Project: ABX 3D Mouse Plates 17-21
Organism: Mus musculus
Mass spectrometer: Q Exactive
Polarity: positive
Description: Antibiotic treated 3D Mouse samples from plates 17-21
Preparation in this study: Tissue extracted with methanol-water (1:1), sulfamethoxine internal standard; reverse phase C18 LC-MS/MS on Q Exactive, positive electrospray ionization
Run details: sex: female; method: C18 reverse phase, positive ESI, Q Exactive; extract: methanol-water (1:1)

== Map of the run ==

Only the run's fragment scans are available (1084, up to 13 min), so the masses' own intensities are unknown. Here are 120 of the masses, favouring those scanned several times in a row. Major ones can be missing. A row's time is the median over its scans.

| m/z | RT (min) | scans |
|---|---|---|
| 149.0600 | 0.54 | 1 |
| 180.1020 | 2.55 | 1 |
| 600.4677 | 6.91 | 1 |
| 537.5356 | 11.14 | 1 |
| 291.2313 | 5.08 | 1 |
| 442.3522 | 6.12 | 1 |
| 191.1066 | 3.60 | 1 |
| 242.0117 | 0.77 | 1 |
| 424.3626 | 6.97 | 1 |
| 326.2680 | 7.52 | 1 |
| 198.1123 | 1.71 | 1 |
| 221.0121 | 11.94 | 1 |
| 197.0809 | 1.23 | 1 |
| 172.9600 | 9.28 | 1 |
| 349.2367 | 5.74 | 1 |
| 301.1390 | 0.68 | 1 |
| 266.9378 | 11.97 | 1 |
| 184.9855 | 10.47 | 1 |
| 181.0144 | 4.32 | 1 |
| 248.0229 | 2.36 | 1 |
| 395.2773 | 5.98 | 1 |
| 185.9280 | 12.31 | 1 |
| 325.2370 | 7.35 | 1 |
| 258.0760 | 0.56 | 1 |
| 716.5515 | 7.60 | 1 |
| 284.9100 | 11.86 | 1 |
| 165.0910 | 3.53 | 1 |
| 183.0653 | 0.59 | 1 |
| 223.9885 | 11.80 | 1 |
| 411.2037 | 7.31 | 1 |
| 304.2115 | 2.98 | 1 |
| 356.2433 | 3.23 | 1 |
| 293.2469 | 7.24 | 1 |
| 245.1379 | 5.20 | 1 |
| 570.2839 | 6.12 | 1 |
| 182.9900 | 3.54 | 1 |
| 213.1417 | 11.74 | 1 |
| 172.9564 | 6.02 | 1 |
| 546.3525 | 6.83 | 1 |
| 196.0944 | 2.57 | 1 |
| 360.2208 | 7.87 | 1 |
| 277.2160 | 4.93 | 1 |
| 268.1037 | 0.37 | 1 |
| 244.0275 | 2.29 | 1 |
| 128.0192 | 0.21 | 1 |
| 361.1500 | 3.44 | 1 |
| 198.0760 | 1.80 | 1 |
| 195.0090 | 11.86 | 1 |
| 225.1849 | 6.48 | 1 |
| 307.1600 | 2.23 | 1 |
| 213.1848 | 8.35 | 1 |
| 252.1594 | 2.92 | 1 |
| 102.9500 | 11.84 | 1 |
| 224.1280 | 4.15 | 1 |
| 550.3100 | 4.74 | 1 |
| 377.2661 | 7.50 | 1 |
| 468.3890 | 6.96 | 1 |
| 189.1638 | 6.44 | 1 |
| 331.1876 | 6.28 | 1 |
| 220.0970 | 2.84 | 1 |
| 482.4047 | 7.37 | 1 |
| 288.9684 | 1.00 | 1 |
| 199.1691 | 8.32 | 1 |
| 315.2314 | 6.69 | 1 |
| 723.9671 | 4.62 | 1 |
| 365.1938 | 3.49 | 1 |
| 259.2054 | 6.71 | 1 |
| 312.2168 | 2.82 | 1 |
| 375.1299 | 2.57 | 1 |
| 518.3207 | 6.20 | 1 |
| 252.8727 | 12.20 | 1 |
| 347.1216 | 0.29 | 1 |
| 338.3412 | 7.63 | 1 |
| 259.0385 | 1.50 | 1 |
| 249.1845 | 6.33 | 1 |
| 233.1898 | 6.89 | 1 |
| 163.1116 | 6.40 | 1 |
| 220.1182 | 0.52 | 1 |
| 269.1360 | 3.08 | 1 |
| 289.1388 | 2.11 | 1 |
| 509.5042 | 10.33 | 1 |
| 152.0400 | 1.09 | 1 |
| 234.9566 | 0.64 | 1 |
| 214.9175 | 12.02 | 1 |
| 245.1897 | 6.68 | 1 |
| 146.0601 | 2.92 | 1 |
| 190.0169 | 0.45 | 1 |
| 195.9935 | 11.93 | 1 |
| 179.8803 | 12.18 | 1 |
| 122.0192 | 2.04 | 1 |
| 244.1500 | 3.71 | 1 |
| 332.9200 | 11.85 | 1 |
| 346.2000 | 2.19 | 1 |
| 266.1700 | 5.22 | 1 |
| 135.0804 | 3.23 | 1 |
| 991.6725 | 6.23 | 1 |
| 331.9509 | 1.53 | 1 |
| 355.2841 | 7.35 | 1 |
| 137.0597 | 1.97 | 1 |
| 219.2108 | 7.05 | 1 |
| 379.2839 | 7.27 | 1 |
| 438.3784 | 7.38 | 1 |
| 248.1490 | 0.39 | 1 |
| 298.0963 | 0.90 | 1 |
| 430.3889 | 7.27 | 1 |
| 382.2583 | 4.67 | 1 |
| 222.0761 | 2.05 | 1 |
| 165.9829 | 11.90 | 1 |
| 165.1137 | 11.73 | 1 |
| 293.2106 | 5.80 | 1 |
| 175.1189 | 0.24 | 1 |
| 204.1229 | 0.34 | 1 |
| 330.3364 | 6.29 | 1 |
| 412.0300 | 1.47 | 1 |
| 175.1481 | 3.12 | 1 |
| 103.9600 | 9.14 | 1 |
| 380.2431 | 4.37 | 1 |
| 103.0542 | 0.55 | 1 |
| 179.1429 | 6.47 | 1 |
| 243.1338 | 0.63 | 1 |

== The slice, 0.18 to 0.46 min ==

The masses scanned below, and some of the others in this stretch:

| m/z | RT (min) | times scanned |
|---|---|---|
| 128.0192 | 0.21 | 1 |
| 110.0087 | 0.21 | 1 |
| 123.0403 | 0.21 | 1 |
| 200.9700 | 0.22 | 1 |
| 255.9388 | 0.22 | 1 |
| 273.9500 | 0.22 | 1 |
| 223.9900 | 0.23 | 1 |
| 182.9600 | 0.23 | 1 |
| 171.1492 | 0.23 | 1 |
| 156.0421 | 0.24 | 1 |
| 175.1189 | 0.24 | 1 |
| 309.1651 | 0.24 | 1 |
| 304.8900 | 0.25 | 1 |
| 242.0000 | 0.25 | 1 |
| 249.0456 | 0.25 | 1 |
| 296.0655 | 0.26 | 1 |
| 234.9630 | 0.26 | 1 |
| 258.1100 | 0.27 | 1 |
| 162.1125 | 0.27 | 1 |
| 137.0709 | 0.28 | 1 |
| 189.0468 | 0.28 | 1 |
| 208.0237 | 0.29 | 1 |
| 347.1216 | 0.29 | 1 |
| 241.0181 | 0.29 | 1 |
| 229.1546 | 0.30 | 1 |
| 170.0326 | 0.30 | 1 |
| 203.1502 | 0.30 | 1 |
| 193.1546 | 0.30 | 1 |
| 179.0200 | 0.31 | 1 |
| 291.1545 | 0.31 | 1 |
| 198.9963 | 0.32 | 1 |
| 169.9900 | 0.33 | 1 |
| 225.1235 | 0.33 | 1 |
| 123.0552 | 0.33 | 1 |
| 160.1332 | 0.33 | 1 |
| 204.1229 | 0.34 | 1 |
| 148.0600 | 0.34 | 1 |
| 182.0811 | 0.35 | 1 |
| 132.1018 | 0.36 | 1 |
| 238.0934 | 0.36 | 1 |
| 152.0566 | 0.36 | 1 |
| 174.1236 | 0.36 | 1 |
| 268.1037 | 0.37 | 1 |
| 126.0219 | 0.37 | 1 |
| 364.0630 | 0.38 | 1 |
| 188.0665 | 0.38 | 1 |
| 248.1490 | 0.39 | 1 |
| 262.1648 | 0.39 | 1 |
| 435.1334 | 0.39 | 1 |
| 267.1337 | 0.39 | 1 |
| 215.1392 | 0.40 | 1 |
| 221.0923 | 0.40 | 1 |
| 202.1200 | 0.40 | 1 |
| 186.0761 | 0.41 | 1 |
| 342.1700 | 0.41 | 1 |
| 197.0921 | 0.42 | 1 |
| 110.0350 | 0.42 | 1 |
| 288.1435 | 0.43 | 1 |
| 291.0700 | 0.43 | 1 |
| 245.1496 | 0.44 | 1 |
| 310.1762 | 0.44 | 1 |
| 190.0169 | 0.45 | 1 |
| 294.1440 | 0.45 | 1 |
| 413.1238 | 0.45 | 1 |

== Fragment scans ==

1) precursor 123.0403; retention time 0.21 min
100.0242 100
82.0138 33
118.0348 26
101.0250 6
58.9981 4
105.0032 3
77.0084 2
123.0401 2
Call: Likely magnesium adduct ion: MgC4H7N2O+.

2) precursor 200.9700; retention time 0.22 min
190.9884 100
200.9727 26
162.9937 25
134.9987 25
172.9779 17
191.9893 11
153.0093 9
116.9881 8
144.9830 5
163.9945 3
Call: Reads as inorganic or metal-containing ion. This scan alone may not settle the call.

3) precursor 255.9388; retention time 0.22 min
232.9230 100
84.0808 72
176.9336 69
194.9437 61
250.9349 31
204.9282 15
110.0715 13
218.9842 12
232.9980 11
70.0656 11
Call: Reads as inorganic or metal-containing ion.

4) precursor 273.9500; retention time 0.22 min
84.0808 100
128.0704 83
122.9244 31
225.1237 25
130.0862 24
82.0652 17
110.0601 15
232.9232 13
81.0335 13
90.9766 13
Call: Reads as inorganic or metal-containing ion. This scan alone may not settle the call.

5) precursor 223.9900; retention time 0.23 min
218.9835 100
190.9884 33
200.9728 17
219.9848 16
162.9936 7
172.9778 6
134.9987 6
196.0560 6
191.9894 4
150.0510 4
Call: Reads as metal adduct ion.

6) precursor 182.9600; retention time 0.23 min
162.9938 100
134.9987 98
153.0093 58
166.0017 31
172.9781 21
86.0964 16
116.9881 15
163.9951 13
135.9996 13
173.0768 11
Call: Likely calcium adduct ion: CaC6H2NO2Na+.

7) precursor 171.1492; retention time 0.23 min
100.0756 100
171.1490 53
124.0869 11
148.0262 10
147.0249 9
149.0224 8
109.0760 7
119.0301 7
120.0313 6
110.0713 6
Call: Ion formula C9H19N2O+; adduct and structure open. This scan alone may not settle the call.
Peak formulas, by exact mass: 171.1490: C9H19N2O+ precursor; 109.0760: C6H9N2+; 100.0756: C5H10NO+

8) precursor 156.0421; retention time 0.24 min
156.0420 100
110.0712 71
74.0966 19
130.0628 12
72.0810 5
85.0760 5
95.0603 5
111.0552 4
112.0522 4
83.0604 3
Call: Reads as inorganic or metal-containing ion. This scan alone may not settle the call.

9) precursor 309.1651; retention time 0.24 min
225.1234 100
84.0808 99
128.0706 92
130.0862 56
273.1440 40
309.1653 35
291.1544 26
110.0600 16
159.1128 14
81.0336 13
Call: [M+H]+, C12H24N2O7, NC(CCCCNCC(=O)C(O)C(O)C(O)CO)C(=O)O, fructosyl-lysine [level 2].
Peak formulas, by exact mass: 309.1653: C12H25N2O7+ precursor; 291.1544: C12H23N2O6+; 273.1440: C12H21N2O5+; 225.1234: C11H17N2O3+; 159.1128: C7H15N2O2+ (piece *CNCCCCC(N)C(=O)O); 130.0862: C6H12NO2+ (piece *CCCCC(N)C(=O)O); 128.0706: C6H10NO2+; 110.0600: C6H8NO+; 84.0808: C5H10N+; 81.0336: C5H5O+

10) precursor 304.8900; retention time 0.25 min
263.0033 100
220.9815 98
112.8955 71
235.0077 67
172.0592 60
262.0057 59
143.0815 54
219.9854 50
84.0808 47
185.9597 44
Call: Reads as inorganic or metal-containing ion. This scan alone may not settle the call.

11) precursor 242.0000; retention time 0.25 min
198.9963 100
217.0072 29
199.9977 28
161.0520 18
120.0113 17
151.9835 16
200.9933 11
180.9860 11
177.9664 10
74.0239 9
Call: Reads as inorganic or metal-containing ion. This scan alone may not settle the call.

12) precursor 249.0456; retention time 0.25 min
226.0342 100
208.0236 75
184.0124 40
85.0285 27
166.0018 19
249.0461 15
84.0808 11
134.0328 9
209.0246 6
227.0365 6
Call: No confident match or formula.

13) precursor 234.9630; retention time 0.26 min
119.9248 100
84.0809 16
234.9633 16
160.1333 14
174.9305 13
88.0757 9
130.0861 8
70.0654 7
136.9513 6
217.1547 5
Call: No annotation.

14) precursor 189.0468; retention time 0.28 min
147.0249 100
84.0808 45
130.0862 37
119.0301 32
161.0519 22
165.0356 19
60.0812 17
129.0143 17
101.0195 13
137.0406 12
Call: Precursor loses CO to 161.0519.

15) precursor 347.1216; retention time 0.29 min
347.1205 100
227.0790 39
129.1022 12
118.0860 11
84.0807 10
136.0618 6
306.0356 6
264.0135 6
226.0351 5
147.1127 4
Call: Elutes with scan 9, and together they fit one molecule, C12H24N2O7, as [M+H]+ there and [M+K]+ here. Likely fructosyl-lysine, NC(CCCCNCC(=O)C(O)C(O)C(O)CO)C(=O)O (C12H24N2O7, [M+K]+). Another ion of the same compound would help confirm this.
Peak formulas, by exact mass: 347.1205: C12H24KN2O7+ precursor; 227.0790: C8H16KN2O3+; 147.1127: C6H15N2O2+ (piece *NCCCCC(N)C(=O)O); 129.1022: C6H13N2O+; 118.0860: C5H12NO2+ (piece *CCCC(N)C(=O)O); 84.0807: C5H10N+

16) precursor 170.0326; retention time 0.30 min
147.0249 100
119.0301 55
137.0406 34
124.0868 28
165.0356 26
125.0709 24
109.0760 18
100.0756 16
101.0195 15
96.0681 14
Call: Tentative composition C4H9KN3O2+. Another ion of the same compound would help confirm this. Much of the strong signal is not assigned to this ion.

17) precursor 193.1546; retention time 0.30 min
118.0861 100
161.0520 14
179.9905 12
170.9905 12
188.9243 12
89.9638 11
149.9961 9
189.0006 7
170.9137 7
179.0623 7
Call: Tentative composition C8H21N2O3+.
Peak formulas, by exact mass: 118.0861: C5H12NO2+

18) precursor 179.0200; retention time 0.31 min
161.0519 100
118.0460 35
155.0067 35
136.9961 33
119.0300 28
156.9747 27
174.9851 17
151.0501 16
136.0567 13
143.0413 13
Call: No annotation.

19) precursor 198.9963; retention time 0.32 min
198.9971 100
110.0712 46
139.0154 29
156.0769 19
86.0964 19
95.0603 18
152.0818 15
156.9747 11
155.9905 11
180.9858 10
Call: Precursor loses H2O to 180.9858, HNCO to 155.9905.

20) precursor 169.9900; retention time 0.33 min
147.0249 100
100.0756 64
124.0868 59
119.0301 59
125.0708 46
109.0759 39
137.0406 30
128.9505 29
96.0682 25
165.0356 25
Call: Reads as inorganic or metal-containing ion. This scan alone may not settle the call.

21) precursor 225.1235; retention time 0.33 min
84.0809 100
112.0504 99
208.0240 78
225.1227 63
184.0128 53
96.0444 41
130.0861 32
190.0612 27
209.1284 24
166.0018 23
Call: Likely formula C11H16N2O3 ([M+H]+, ion C11H17N2O3+).

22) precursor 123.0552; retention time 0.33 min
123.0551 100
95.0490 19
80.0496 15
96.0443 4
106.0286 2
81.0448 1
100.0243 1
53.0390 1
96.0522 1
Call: Ion formula C6H7N2O+; adduct and structure open. Likely class: Pyridines and derivatives.
Peak formulas, by exact mass: 123.0551: C6H7N2O+ precursor; 106.0286: C6H4NO+; 96.0443: C5H6NO+; 81.0448: C4H5N2+; 80.0496: C5H6N+

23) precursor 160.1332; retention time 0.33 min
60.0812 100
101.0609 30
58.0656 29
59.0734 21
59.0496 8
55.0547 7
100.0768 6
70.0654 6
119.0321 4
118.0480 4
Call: Precursor loses C3H9N to 101.0609. Fragments with one fitting formula: 70.0654 C4H8N+, 60.0812 C3H10N+, 59.0496 C3H7O+, 58.0656 C3H8N+, 55.0547 C4H7+.

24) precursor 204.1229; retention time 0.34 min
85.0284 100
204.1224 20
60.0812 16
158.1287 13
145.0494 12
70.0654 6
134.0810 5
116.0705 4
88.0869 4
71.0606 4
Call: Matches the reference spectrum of Acetylcarnitine. Formula C9H18NO4, ion [M]+, structure CC(=O)OC(CC(=O)O)C[N+](C)(C)C. No standard was run, so an isomer is possible.
Peak formulas, by exact mass: 204.1224: C9H18NO4+ precursor; 145.0494: C6H9O4+ (piece *CC(CC(=O)O)OC(C)=O); 85.0284: C4H5O2+ acylcarnitine marker; 60.0812: C3H10N+ protonated trimethylamine

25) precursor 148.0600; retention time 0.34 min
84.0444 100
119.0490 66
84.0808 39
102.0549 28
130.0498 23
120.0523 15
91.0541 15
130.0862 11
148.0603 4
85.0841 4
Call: Likely glutamic acid, NC(CCC(=O)O)C(=O)O (C5H9NO4, [M+H]+). This scan alone may not settle the call.
Peak formulas, by exact mass: 148.0603: C5H10NO4+ precursor; 130.0498: C5H8NO3+; 102.0549: C4H8NO2+; 84.0444: C4H6NO+
Chance of each structure for C5H9NO4 [M+H]+: glutamic acid, NC(CCC(=O)O)C(=O)O (0.82); not listed (0.18)

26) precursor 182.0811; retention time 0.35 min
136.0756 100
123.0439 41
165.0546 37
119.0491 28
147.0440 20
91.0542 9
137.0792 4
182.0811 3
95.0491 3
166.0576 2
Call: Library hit: Tyrosine; C9H11NO3; [M+H]+; NC(Cc1ccc(O)cc1)C(=O)O. Regioisomers cannot be ruled out by MS2.
Peak formulas, by exact mass: 182.0811: C9H12NO3+ precursor; 165.0546: C9H9O3+; 147.0440: C9H7O2+; 136.0756: C8H10NO+; 123.0439: C7H7O2+; 119.0491: C8H7O+; 95.0491: C6H7O+; 91.0542: C7H7+

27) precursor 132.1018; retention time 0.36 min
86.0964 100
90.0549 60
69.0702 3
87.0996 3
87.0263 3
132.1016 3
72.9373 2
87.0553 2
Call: [M+H]+ of C6H13NO2; a weak lead is Leucine, CC(C)CC(N)C(=O)O or something close to it.
Peak formulas, by exact mass: 132.1016: C6H14NO2+ precursor; 90.0549: C3H8NO2+; 86.0964: C5H12N+

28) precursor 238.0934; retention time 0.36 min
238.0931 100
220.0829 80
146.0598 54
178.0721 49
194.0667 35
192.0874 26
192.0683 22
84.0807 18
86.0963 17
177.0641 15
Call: Tentatively Biopterin, CC(O)C(O)c1cnc2[nH]c(=N)nc(O)c2n1 (C9H11N5O3, [M+H]+). Likely class: Pteridines and derivatives.
Peak formulas, by exact mass: 238.0931: C9H12N5O3+ precursor; 220.0829: C9H10N5O2+; 194.0667: C7H8N5O2+; 192.0874: C8H10N5O+; 178.0721: C7H8N5O+; 177.0641: C7H7N5O+•; 84.0807: C5H10N+
Chance of each structure for C9H11N5O3 [M+H]+: Biopterin, CC(O)C(O)c1cnc2[nH]c(=N)nc(O)c2n1 (0.58); 7-[(1R,2S)-1,2-dihydroxypropyl]-2-imino-4aH-pteridin-4-one, CC(O)C(O)C1=NC2=NC(=N)NC(=O)C2N=C1 (0.15); not listed (0.27)

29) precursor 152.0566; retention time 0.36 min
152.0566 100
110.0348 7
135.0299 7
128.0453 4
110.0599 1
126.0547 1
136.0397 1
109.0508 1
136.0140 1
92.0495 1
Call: Ion formula C5H6N5O+; adduct and structure open. Likely class: Imidazopyrimidines.
Peak formulas, by exact mass: 152.0566: C5H6N5O+ precursor; 135.0299: C5H3N4O+; 110.0348: C4H4N3O+; 109.0508: C4H5N4+

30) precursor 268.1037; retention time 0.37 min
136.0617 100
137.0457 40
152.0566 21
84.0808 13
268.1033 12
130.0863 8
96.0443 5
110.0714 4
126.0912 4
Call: Likely Adenosine, Nc1ncnc2c1ncn2C1OC(CO)C(O)C1O (C10H13N5O4, [M+H]+). Likely class: Purine nucleosides.
Peak formulas, by exact mass: 268.1033: C10H14N5O4+ precursor; 152.0566: C5H6N5O+; 137.0457: C5H5N4O+; 136.0617: C5H6N5+ protonated adenine; 130.0863: C6H12NO2+; 126.0912: C7H12NO+; 110.0714: C5H8N3+; 96.0443: C5H6NO+; 84.0808: C5H10N+
Chance of each structure for C10H13N5O4 [M+H]+: Adenosine, Nc1ncnc2c1ncn2C1OC(CO)C(O)C1O (0.78); not listed (0.22)

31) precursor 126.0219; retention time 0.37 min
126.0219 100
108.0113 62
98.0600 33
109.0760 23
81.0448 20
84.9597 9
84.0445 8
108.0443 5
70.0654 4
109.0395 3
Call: Best structure, with high confidence: Taurine, NCCS(=O)(=O)O (C2H7NO3S, [M+H]+).

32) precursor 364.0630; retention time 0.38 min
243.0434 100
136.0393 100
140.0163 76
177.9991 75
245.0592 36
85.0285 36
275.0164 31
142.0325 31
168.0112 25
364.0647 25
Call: Candidate ion formulas, none certain: C12H18N3O6S2+, score 0.77; C20H14NO4S+, score 0.19. Top candidate: [M+H]+ of C12H17N3O6S2. Assuming C12H18N3O6S2+: fragments: 275.0164 C9H11N2O4S2+, 245.0592 C9H13N2O4S+, 243.0434 C9H11N2O4S+, 177.9991 C5H8NO2S2+, 168.0112 C7H6NO2S+, 142.0325 C6H8NOS+, 140.0163 C6H6NOS+, 136.0393 C7H6NO2+, 85.0285 C4H5O2+.

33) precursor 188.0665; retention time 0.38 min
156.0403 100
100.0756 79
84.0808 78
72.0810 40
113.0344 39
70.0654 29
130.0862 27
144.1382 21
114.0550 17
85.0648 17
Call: Likely formula C6H9N3O4 ([M+H]+, ion C6H10N3O4+).
Peak formulas, by exact mass: 156.0403: C5H6N3O3+; 114.0550: C5H8NO2+; 113.0344: C4H5N2O2+; 100.0756: C5H10NO+; 85.0648: C5H9O+; 84.0808: C5H10N+; 72.0810: C4H10N+; 70.0654: C4H8N+
Chance of each structure for C6H9N3O4 [M+H]+: Hydroxymetronidazole, O=[N+]([O-])c1cnc(CO)n1CCO (0.22); not listed (0.78)

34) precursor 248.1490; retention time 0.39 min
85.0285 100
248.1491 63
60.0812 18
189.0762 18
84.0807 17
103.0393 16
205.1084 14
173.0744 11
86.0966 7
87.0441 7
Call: acylcarnitine; CAR 4:0;O; C11H21NO5; [M+H]+. The places of the oxygens and of any double bond are not determined.
Peak formulas, by exact mass: 248.1491: C11H22NO5+ precursor; 189.0762: C8H13O5+; 103.0393: C4H7O3+; 87.0441: C4H7O2+; 86.0966: C5H12N+; 85.0285: C4H5O2+; 84.0807: C5H10N+; 60.0812: C3H10N+

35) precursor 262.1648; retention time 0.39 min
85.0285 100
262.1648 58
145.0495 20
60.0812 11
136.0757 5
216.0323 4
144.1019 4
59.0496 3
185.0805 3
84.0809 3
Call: acylcarnitine; CAR 5:0;O; C12H23NO5; [M+H]+. The places of the oxygens and of any double bond are not determined.
Peak formulas, by exact mass: 262.1648: C12H24NO5+ precursor; 145.0495: C6H9O4+; 136.0757: C8H10NO+; 85.0285: C4H5O2+; 60.0812: C3H10N+

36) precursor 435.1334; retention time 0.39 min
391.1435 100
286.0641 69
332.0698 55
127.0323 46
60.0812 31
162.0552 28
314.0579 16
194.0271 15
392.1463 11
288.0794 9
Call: Candidate ion formulas, none certain: C19H23N4O6S+, score 0.22. Precursor loses CO2 to 391.1435. Fragments with one fitting formula: 60.0812 C3H10N+.

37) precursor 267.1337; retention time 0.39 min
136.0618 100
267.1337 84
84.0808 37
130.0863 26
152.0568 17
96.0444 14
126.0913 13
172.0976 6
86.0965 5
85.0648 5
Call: Ion formula C13H19N2O4+; adduct and structure open. This scan alone may not settle the call.

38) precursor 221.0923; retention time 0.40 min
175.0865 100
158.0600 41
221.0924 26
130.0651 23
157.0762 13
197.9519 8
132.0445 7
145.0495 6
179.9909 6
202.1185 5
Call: Tentatively Oxindolylalanine, NC(CC1C(=O)Nc2ccccc21)C(=O)O (C11H12N2O3, [M+H]+).
Peak formulas, by exact mass: 221.0924: C11H13N2O3+ precursor; 175.0865: C10H11N2O+; 158.0600: C10H8NO+; 157.0762: C10H9N2+; 132.0445: C8H6NO+; 130.0651: C9H8N+
Chance of each structure for C11H12N2O3 [M+H]+: Oxindolylalanine, NC(CC1C(=O)Nc2ccccc21)C(=O)O (0.63); O=C(O)C1CC2c3ccccc3NOC2N1 (0.04); 2-(3-amino-2-oxo-3,4-dihydro-1H-quinolin-4-yl)acetic acid, NC1C(=O)Nc2ccccc2C1CC(=O)O (0.04); O=C(O)C1CC2(O)c3ccccc3NC2N1 (0.03); not listed (0.26)

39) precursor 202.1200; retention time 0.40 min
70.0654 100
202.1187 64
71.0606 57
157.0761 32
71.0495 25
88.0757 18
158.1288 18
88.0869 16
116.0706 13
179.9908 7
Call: Likely formula C8H15N3O3 ([M+H]+, ion C8H16N3O3+).
Peak formulas, by exact mass: 202.1187: C8H16N3O3+ precursor; 158.1288: C7H16N3O+; 116.0706: C5H10NO2+; 88.0869: C3H10N3+; 88.0757: C4H10NO+; 71.0606: C3H7N2+; 71.0495: C4H7O+; 70.0654: C4H8N+

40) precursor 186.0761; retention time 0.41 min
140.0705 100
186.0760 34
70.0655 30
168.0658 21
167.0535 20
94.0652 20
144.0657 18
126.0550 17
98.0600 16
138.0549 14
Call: Likely formula C8H11NO4 ([M+H]+, ion C8H12NO4+).
Peak formulas, by exact mass: 186.0760: C8H12NO4+ precursor; 168.0658: C8H10NO3+; 144.0657: C6H10NO3+; 140.0705: C7H10NO2+; 138.0549: C7H8NO2+; 126.0550: C6H8NO2+; 98.0600: C5H8NO+; 94.0652: C6H8N+; 70.0655: C4H8N+
Chance of each structure for C8H11NO4 [M+H]+: 3-hydroxy-2-(pent-4-ynoylamino)propanoic acid, C#CCCC(=O)NC(CO)C(=O)O (0.06); 1-(2-oxopropanoyl)pyrrolidine-2-carboxylic acid, CC(=O)C(=O)N1CCCC1C(=O)O (0.04); 2-(ethynylamino)hexanedioic acid, C#CNC(CCCC(=O)O)C(=O)O (0.04); 2-(prop-1-ynylamino)pentanedioic acid, CC#CNC(CCC(=O)O)C(=O)O (0.03); not listed (0.83)

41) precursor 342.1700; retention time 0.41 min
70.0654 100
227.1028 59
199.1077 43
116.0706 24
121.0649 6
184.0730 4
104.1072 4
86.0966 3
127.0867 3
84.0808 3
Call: Ion formula C20H24NO4+; adduct and structure open. This scan alone may not settle the call.
Peak formulas, by exact mass: 121.0649: C8H9O+; 116.0706: C5H10NO2+; 70.0654: C4H8N+

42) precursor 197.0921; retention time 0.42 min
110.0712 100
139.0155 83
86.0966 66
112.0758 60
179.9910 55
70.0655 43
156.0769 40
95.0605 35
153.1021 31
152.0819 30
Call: Tentative composition C9H13N2O3+. This spectrum alone may not be enough to confirm it.

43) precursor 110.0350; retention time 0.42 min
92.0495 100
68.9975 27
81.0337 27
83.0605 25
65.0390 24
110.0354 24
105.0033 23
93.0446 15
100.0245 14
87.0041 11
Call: Tentative composition C4H4N3O+. This spectrum alone may not be enough to confirm it.

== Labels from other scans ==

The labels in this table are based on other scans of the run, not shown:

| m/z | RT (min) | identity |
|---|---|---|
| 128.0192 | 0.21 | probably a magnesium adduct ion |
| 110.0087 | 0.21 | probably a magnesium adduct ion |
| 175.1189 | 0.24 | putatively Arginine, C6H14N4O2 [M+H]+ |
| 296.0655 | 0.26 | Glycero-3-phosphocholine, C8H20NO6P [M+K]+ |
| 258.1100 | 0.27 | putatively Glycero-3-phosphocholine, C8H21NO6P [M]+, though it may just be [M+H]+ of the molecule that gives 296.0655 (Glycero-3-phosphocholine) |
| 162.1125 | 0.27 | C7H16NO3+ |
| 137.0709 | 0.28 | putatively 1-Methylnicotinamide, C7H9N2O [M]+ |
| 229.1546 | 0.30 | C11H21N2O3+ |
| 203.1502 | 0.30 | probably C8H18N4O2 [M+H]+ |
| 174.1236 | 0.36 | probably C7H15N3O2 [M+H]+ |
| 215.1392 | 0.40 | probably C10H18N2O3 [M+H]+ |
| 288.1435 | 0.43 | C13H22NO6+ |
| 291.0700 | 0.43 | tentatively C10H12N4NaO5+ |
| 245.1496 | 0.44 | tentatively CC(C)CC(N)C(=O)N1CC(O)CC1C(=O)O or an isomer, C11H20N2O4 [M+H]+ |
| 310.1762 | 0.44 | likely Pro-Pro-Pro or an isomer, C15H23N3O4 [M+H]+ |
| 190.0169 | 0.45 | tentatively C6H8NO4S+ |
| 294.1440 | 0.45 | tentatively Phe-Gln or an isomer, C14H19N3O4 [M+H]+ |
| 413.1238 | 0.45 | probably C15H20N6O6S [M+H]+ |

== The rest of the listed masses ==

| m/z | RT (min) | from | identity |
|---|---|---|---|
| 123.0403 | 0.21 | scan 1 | probably a magnesium adduct ion |
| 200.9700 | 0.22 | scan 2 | probably an inorganic or metal-containing ion |
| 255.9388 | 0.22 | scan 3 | probably an inorganic or metal-containing ion |
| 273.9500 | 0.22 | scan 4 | probably an inorganic or metal-containing ion |
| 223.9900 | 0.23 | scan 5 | probably a metal adduct ion |
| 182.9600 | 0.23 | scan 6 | probably a calcium adduct ion |
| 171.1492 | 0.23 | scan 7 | probably C9H19N2O+ |
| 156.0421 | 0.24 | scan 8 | probably an inorganic or metal-containing ion |
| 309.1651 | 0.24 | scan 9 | putatively fructosyl-lysine, C12H24N2O7 [M+H]+ |
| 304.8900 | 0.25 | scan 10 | probably an inorganic or metal-containing ion |
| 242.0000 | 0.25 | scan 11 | probably an inorganic or metal-containing ion |
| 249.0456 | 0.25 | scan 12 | unlabelled |
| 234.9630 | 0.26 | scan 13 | unlabelled |
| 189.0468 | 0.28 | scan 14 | unlabelled |
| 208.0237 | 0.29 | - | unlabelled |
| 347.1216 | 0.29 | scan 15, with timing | probably [M+K]+ of the molecule that gives 309.1651 (putatively fructosyl-lysine) |
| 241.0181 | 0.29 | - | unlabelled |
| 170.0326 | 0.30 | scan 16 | tentatively C4H9KN3O2+ (the spectrum may be mixed) |
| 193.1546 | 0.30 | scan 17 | tentatively C8H21N2O3+ |
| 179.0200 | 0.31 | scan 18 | unlabelled |
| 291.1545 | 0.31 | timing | probably [M+H-H2O]+ of the molecule that gives 309.1651 (putatively fructosyl-lysine) |
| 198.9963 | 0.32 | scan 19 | unlabelled |
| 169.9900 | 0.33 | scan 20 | probably an inorganic or metal-containing ion |
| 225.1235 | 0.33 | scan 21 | probably C11H16N2O3 [M+H]+ |
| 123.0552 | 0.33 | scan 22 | C6H7N2O+ |
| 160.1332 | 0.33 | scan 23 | unlabelled |
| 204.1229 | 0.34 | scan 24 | putatively Acetylcarnitine, C9H18NO4 [M]+ |
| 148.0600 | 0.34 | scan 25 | likely glutamic acid, C5H9NO4 [M+H]+ |
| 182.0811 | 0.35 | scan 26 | putatively Tyrosine, C9H11NO3 [M+H]+ |
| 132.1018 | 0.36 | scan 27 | tentatively Leucine or an isomer, C6H13NO2 [M+H]+ |
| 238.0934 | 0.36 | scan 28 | tentatively Biopterin, C9H11N5O3 [M+H]+ |
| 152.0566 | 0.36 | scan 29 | C5H6N5O+ |
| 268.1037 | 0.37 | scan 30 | likely Adenosine, C10H13N5O4 [M+H]+ |
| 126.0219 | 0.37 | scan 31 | likely Taurine, C2H7NO3S [M+H]+ |
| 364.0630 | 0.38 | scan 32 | unlabelled |
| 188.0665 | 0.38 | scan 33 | probably C6H9N3O4 [M+H]+ |
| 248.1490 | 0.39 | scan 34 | CAR 4:0;O, C11H21NO5 [M+H]+ |
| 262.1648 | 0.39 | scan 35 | CAR 5:0;O, C12H23NO5 [M+H]+ |
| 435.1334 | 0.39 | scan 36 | unlabelled |
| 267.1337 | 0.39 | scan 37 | probably C13H19N2O4+ |
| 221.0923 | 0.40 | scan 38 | tentatively Oxindolylalanine, C11H12N2O3 [M+H]+ |
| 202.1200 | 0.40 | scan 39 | probably C8H15N3O3 [M+H]+ |
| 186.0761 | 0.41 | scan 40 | probably C8H11NO4 [M+H]+ |
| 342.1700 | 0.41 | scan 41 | probably C20H24NO4+ |
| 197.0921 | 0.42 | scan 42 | tentatively C9H13N2O3+ |
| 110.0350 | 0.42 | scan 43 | tentatively C4H4N3O+ |

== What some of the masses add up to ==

- At 0.24 min, 3 masses probably come from one molecule, putatively fructosyl-lysine (C12H24N2O7): 309.1651 [M+H]+, 347.1216 [M+K]+ and 291.1545 [M+H-H2O]+.